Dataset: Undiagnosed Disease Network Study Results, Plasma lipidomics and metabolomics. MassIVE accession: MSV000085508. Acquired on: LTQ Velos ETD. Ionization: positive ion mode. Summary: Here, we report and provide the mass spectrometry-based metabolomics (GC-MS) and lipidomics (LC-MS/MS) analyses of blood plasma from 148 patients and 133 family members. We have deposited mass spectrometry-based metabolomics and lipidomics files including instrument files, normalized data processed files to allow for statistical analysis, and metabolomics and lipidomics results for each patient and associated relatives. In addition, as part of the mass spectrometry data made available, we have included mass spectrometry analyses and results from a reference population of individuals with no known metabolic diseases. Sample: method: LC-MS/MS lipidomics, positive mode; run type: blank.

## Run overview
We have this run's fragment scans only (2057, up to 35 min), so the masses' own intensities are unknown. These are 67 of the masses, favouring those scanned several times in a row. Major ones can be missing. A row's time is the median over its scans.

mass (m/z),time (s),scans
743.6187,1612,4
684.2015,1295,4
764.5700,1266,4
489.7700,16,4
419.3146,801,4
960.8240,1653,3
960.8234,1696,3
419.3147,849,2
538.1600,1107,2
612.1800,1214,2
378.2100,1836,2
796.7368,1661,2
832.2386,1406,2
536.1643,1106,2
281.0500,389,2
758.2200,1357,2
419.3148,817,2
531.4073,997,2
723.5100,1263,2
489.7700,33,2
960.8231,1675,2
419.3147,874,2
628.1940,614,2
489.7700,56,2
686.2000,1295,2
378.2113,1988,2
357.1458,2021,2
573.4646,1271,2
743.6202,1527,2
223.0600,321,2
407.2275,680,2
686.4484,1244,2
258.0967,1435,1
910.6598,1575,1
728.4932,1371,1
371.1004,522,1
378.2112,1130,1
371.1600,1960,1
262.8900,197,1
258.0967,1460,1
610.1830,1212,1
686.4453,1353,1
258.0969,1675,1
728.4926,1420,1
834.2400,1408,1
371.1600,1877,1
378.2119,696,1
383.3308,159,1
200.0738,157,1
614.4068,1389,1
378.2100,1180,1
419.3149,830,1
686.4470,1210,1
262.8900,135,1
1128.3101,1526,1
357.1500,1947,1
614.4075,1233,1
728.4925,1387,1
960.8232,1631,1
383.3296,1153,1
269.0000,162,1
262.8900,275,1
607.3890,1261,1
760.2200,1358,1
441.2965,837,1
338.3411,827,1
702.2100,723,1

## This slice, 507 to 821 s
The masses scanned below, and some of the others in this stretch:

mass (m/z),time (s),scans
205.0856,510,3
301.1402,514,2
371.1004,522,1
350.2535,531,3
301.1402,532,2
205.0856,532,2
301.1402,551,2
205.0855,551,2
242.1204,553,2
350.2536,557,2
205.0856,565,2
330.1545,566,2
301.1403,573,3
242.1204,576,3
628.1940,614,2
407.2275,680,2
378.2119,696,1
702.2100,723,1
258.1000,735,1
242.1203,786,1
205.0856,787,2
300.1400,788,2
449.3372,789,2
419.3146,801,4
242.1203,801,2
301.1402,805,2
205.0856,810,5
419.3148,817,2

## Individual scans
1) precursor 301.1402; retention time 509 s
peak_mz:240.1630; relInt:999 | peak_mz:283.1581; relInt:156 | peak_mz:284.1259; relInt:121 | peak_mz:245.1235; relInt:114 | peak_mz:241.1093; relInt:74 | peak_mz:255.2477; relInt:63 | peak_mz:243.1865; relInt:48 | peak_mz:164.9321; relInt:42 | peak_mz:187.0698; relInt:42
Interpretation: The ion is C16H22NaO4+. Another ion of the same compound would help confirm this.

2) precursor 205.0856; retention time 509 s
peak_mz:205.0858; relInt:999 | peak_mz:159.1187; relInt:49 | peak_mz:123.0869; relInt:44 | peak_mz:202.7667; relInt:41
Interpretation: Ion formula probably C12H13O3+. This scan alone may not settle the call.

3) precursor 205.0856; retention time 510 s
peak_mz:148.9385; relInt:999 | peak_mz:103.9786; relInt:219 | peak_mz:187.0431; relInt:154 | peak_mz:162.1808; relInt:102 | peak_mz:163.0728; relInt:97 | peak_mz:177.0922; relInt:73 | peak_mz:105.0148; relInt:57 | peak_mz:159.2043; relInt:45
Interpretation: Ion formula probably C12H13O3+. This scan alone may not settle the call. Much of the strong signal is not assigned to this ion.

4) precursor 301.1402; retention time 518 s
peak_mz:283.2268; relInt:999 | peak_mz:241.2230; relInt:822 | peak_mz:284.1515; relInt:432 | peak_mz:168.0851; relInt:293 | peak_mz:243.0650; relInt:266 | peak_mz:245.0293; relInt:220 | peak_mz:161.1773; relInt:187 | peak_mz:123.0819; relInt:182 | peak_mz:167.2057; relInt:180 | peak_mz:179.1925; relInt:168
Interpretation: The ion is C16H22NaO4+. Another ion of the same compound would help confirm this.

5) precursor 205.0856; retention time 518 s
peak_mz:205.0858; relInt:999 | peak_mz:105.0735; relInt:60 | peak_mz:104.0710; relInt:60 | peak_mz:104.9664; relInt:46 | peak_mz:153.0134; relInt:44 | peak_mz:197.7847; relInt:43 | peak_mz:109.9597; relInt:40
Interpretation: Ion formula probably C12H13O3+. This scan alone may not settle the call.

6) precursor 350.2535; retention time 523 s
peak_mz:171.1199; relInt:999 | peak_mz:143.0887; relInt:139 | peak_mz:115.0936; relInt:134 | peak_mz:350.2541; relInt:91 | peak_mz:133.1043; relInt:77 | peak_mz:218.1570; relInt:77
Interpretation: Tentative formulas, best first: C18H40NOS2+ 0.13.

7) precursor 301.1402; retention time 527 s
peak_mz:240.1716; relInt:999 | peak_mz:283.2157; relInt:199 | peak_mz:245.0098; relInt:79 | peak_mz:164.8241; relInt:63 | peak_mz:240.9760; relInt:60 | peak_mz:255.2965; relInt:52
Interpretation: The ion is C16H22NaO4+. Another ion of the same compound would help confirm this.

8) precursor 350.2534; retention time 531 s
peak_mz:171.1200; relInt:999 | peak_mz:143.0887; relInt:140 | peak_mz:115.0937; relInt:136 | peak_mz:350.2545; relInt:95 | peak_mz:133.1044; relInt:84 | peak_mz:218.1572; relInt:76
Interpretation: Tentative formulas, best first: C18H40NOS2+ 0.12.

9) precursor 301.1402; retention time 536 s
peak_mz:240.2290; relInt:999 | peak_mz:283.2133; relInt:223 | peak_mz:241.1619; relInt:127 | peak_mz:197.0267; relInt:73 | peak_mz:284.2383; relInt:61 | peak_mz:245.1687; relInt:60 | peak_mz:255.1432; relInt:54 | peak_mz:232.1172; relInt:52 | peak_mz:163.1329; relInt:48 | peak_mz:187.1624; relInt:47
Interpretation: Ion formula probably C16H22NaO4+. This scan alone may not settle the call.

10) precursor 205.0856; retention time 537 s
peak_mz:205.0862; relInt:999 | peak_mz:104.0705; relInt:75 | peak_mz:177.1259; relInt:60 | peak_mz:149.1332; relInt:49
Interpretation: The ion is C12H13O3+. This scan alone may not settle the call.

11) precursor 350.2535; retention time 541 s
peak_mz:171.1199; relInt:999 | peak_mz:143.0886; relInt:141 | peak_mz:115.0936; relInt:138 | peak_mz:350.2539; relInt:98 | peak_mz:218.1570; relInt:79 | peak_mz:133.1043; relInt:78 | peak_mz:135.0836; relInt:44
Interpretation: Tentative formulas, best first: C18H40NOS2+ 0.14.

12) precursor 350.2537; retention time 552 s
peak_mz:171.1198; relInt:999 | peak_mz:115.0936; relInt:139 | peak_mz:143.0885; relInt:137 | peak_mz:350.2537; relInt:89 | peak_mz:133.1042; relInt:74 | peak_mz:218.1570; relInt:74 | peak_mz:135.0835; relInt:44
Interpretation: Tentative formulas, best first: C18H40NOS2+ 0.14.

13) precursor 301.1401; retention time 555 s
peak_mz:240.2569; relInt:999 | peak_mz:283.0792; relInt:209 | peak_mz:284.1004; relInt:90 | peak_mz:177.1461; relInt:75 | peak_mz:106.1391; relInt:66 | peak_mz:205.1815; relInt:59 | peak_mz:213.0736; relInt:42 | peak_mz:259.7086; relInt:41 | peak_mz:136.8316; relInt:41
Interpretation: Ion formula probably C16H22NaO4+. This scan alone may not settle the call.

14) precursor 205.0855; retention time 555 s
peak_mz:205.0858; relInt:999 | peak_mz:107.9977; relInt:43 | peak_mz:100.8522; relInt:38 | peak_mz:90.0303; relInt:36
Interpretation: Ion formula probably C12H13O3+. This scan alone may not settle the call.

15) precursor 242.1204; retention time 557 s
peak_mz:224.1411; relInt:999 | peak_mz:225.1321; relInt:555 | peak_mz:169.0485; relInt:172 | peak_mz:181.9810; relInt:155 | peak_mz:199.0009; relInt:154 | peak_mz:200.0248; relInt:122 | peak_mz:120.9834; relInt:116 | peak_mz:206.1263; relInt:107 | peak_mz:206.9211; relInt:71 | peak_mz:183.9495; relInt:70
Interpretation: Ion formula probably C12H20NO2S+. This scan alone may not settle the call. Much of the strong signal is not assigned to this ion.

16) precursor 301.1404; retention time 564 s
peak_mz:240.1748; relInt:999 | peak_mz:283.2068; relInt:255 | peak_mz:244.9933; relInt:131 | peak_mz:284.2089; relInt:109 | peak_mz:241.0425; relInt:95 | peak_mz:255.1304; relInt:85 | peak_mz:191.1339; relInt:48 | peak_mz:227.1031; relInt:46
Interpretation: Ion formula probably C16H22NaO4+. This scan alone may not settle the call.

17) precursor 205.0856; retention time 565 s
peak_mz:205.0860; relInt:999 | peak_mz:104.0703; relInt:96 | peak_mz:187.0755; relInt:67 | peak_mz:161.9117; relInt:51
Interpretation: Ion formula probably C12H13O3+.

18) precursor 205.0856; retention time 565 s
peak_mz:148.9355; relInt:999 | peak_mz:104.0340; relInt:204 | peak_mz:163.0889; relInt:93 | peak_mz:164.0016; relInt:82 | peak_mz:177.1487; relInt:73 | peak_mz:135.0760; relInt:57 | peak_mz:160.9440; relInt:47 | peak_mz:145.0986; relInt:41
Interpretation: Ion formula probably C12H13O3+. This scan alone may not settle the call. Much of the strong signal is not assigned to this ion.

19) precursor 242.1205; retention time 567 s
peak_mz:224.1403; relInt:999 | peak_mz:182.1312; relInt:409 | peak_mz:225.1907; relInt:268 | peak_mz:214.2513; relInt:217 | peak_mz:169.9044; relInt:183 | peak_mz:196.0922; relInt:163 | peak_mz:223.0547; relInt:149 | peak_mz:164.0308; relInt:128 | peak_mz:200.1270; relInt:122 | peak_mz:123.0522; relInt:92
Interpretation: Ion formula probably C12H20NO2S+. This scan alone may not settle the call. Much of the strong signal is not assigned to this ion.

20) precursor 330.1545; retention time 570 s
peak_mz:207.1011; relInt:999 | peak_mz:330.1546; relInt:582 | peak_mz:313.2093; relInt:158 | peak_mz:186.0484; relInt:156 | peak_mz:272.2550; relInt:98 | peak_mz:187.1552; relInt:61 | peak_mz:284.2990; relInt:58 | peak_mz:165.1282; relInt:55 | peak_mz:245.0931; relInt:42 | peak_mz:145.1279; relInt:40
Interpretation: By mass alone: 165.1282 C11H17O+. Tentative formulas, best first: C15H24NO7+ 0.18.

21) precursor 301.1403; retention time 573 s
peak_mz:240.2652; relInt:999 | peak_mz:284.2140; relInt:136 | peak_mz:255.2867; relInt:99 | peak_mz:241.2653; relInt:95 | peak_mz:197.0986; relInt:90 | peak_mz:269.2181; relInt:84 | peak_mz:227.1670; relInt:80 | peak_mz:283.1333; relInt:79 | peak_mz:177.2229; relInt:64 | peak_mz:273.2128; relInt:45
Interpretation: Ion formula probably C16H22NaO4+. This scan alone may not settle the call.

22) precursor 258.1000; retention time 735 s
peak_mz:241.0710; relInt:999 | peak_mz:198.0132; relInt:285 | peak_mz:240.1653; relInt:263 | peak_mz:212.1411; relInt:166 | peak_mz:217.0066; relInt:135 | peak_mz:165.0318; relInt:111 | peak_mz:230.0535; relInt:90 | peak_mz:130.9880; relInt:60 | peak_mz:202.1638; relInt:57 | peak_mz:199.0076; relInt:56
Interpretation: Unassigned.

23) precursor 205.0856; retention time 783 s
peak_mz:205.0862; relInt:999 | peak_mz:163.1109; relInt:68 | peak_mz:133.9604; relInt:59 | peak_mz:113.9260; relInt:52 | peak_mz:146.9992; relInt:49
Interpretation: Ion formula probably C12H13O3+. This scan alone may not settle the call.

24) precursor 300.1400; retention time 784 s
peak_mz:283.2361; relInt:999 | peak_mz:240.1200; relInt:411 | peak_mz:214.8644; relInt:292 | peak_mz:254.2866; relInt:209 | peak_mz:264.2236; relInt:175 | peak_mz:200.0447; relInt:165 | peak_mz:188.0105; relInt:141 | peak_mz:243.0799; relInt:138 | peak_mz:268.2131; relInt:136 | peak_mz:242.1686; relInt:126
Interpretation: Losses from the precursor: C2H4O2 to 240.1200.

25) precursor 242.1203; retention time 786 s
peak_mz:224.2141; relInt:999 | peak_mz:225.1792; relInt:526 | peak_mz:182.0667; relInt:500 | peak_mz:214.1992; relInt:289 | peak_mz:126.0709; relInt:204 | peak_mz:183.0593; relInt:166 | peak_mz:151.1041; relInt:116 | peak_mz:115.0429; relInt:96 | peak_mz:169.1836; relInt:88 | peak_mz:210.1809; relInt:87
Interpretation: Ion formula probably C12H20NO2S+. This scan alone may not settle the call. Much of the strong signal is not assigned to this ion.

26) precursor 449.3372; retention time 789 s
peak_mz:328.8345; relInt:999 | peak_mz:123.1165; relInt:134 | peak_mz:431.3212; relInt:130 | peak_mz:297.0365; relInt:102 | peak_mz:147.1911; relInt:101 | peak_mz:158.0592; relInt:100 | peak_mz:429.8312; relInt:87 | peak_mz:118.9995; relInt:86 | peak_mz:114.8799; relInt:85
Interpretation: Ion formula probably C26H45N2O4+. This scan alone may not settle the call.

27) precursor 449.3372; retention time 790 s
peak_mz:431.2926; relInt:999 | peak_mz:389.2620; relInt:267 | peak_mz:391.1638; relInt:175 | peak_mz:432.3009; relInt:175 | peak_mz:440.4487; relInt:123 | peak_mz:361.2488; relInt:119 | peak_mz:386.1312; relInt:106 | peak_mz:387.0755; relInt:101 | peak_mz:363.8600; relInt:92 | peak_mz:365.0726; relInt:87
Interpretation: Ion formula probably C26H45N2O4+. This scan alone may not settle the call. Much of the strong signal is not assigned to this ion.

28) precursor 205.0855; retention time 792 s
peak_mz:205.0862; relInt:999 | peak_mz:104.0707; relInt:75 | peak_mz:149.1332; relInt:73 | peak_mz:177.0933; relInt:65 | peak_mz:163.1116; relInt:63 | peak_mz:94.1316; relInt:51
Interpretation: Ion formula probably C12H13O3+. This scan alone may not settle the call.

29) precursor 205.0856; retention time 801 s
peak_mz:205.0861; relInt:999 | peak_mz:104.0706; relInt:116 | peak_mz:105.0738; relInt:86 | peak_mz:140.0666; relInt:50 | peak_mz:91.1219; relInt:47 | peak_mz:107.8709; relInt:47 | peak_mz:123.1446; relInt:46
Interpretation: Ion formula probably C12H13O3+. This scan alone may not settle the call.

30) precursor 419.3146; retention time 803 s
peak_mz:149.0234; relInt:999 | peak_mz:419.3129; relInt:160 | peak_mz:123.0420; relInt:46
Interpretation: [M+H]+ of C26H42O4; a weak lead is Diisononyl phthalate, CC(C)CCCCCCOC(=O)c1ccccc1C(=O)OCCCCCCC(C)C or something close to it. Likely class: Benzene and substituted derivatives.
Fragment ions: 149.0234 = C8H5O3+ | 419.3129 = C26H43O4+ (precursor)

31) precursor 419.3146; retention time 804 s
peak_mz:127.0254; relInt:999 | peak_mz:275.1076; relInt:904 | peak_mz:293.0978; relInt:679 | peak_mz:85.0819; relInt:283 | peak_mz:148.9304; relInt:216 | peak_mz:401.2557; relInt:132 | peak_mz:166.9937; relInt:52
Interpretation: The ion is C26H43O4+. This scan alone may not settle the call. Much of the strong signal is not assigned to this ion.

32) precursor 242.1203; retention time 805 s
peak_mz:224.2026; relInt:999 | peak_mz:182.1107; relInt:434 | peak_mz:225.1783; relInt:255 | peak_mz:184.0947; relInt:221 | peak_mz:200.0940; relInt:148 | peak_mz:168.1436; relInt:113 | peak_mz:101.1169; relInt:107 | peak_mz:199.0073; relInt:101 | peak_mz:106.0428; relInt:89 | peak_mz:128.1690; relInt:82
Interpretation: Ion formula probably C12H20NO2S+. This scan alone may not settle the call. Much of the strong signal is not assigned to this ion.

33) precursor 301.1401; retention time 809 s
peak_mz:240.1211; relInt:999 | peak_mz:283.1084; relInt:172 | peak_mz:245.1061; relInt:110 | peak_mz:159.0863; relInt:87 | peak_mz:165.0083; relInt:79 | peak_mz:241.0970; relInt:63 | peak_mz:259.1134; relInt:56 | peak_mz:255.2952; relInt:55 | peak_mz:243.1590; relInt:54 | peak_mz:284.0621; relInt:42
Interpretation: The ion is C16H22NaO4+. Another ion of the same compound would help confirm this.

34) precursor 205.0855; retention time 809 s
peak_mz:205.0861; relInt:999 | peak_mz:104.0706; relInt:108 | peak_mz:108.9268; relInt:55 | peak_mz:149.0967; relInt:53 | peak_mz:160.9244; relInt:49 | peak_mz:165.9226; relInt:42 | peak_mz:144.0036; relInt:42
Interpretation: Ion formula probably C12H13O3+. This scan alone may not settle the call.

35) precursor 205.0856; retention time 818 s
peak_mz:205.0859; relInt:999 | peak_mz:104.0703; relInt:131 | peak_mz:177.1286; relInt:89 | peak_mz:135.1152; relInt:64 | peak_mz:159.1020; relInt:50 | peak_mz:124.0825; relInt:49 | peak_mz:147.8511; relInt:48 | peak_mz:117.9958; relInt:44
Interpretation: Ion formula probably C12H13O3+. This scan alone may not settle the call.

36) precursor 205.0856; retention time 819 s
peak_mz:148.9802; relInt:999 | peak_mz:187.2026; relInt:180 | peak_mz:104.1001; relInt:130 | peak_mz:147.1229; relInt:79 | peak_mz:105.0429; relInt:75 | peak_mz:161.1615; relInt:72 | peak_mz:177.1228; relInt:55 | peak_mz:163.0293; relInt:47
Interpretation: Ion formula probably C12H13O3+. This scan alone may not settle the call. Much of the strong signal is not assigned to this ion.

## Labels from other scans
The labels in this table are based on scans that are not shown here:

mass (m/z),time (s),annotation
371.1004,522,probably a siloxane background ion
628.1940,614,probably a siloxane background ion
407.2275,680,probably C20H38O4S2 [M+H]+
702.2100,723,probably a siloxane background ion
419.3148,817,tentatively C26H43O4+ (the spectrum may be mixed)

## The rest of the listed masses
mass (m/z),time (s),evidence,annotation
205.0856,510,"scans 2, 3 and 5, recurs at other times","tentatively C12H13O3+ (perhaps background, or a peak's tail)"
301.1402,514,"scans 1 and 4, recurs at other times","probably C16H22NaO4+ (perhaps background, or a peak's tail)"
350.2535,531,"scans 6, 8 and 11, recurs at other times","unassigned (perhaps background, or a peak's tail)"
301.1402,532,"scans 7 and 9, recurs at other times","probably C16H22NaO4+ (perhaps background, or a peak's tail)"
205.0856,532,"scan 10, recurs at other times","probably C12H13O3+ (perhaps background, or a peak's tail)"
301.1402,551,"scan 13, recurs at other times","tentatively C16H22NaO4+ (perhaps background, or a peak's tail)"
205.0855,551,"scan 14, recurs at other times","tentatively C12H13O3+ (perhaps background, or a peak's tail)"
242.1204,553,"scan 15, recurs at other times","tentatively C12H20NO2S+ (the spectrum may be mixed) (perhaps background, or a peak's tail)"
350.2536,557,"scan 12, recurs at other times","unassigned (perhaps background, or a peak's tail)"
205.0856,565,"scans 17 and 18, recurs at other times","tentatively C12H13O3+ (perhaps background, or a peak's tail)"
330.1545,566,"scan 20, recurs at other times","unassigned (perhaps background, or a peak's tail)"
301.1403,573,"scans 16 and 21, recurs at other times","tentatively C16H22NaO4+ (perhaps background, or a peak's tail)"
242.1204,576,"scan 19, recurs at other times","tentatively C12H20NO2S+ (the spectrum may be mixed) (perhaps background, or a peak's tail)"
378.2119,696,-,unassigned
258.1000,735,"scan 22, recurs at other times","unassigned (perhaps background, or a peak's tail)"
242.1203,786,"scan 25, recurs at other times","tentatively C12H20NO2S+ (the spectrum may be mixed) (perhaps background, or a peak's tail)"
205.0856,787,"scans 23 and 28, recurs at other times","tentatively C12H13O3+ (perhaps background, or a peak's tail)"
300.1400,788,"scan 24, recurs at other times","unassigned (perhaps background, or a peak's tail)"
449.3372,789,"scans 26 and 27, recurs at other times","tentatively C26H45N2O4+ (perhaps background, or a peak's tail)"
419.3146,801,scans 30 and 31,"tentatively Diisononyl phthalate or an isomer, C26H42O4 [M+H]+, usually a lab contaminant"
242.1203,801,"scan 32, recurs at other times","tentatively C12H20NO2S+ (the spectrum may be mixed) (perhaps background, or a peak's tail)"
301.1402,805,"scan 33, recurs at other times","probably C16H22NaO4+ (perhaps background, or a peak's tail)"
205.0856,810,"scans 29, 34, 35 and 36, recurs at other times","tentatively C12H13O3+ (perhaps background, or a peak's tail)"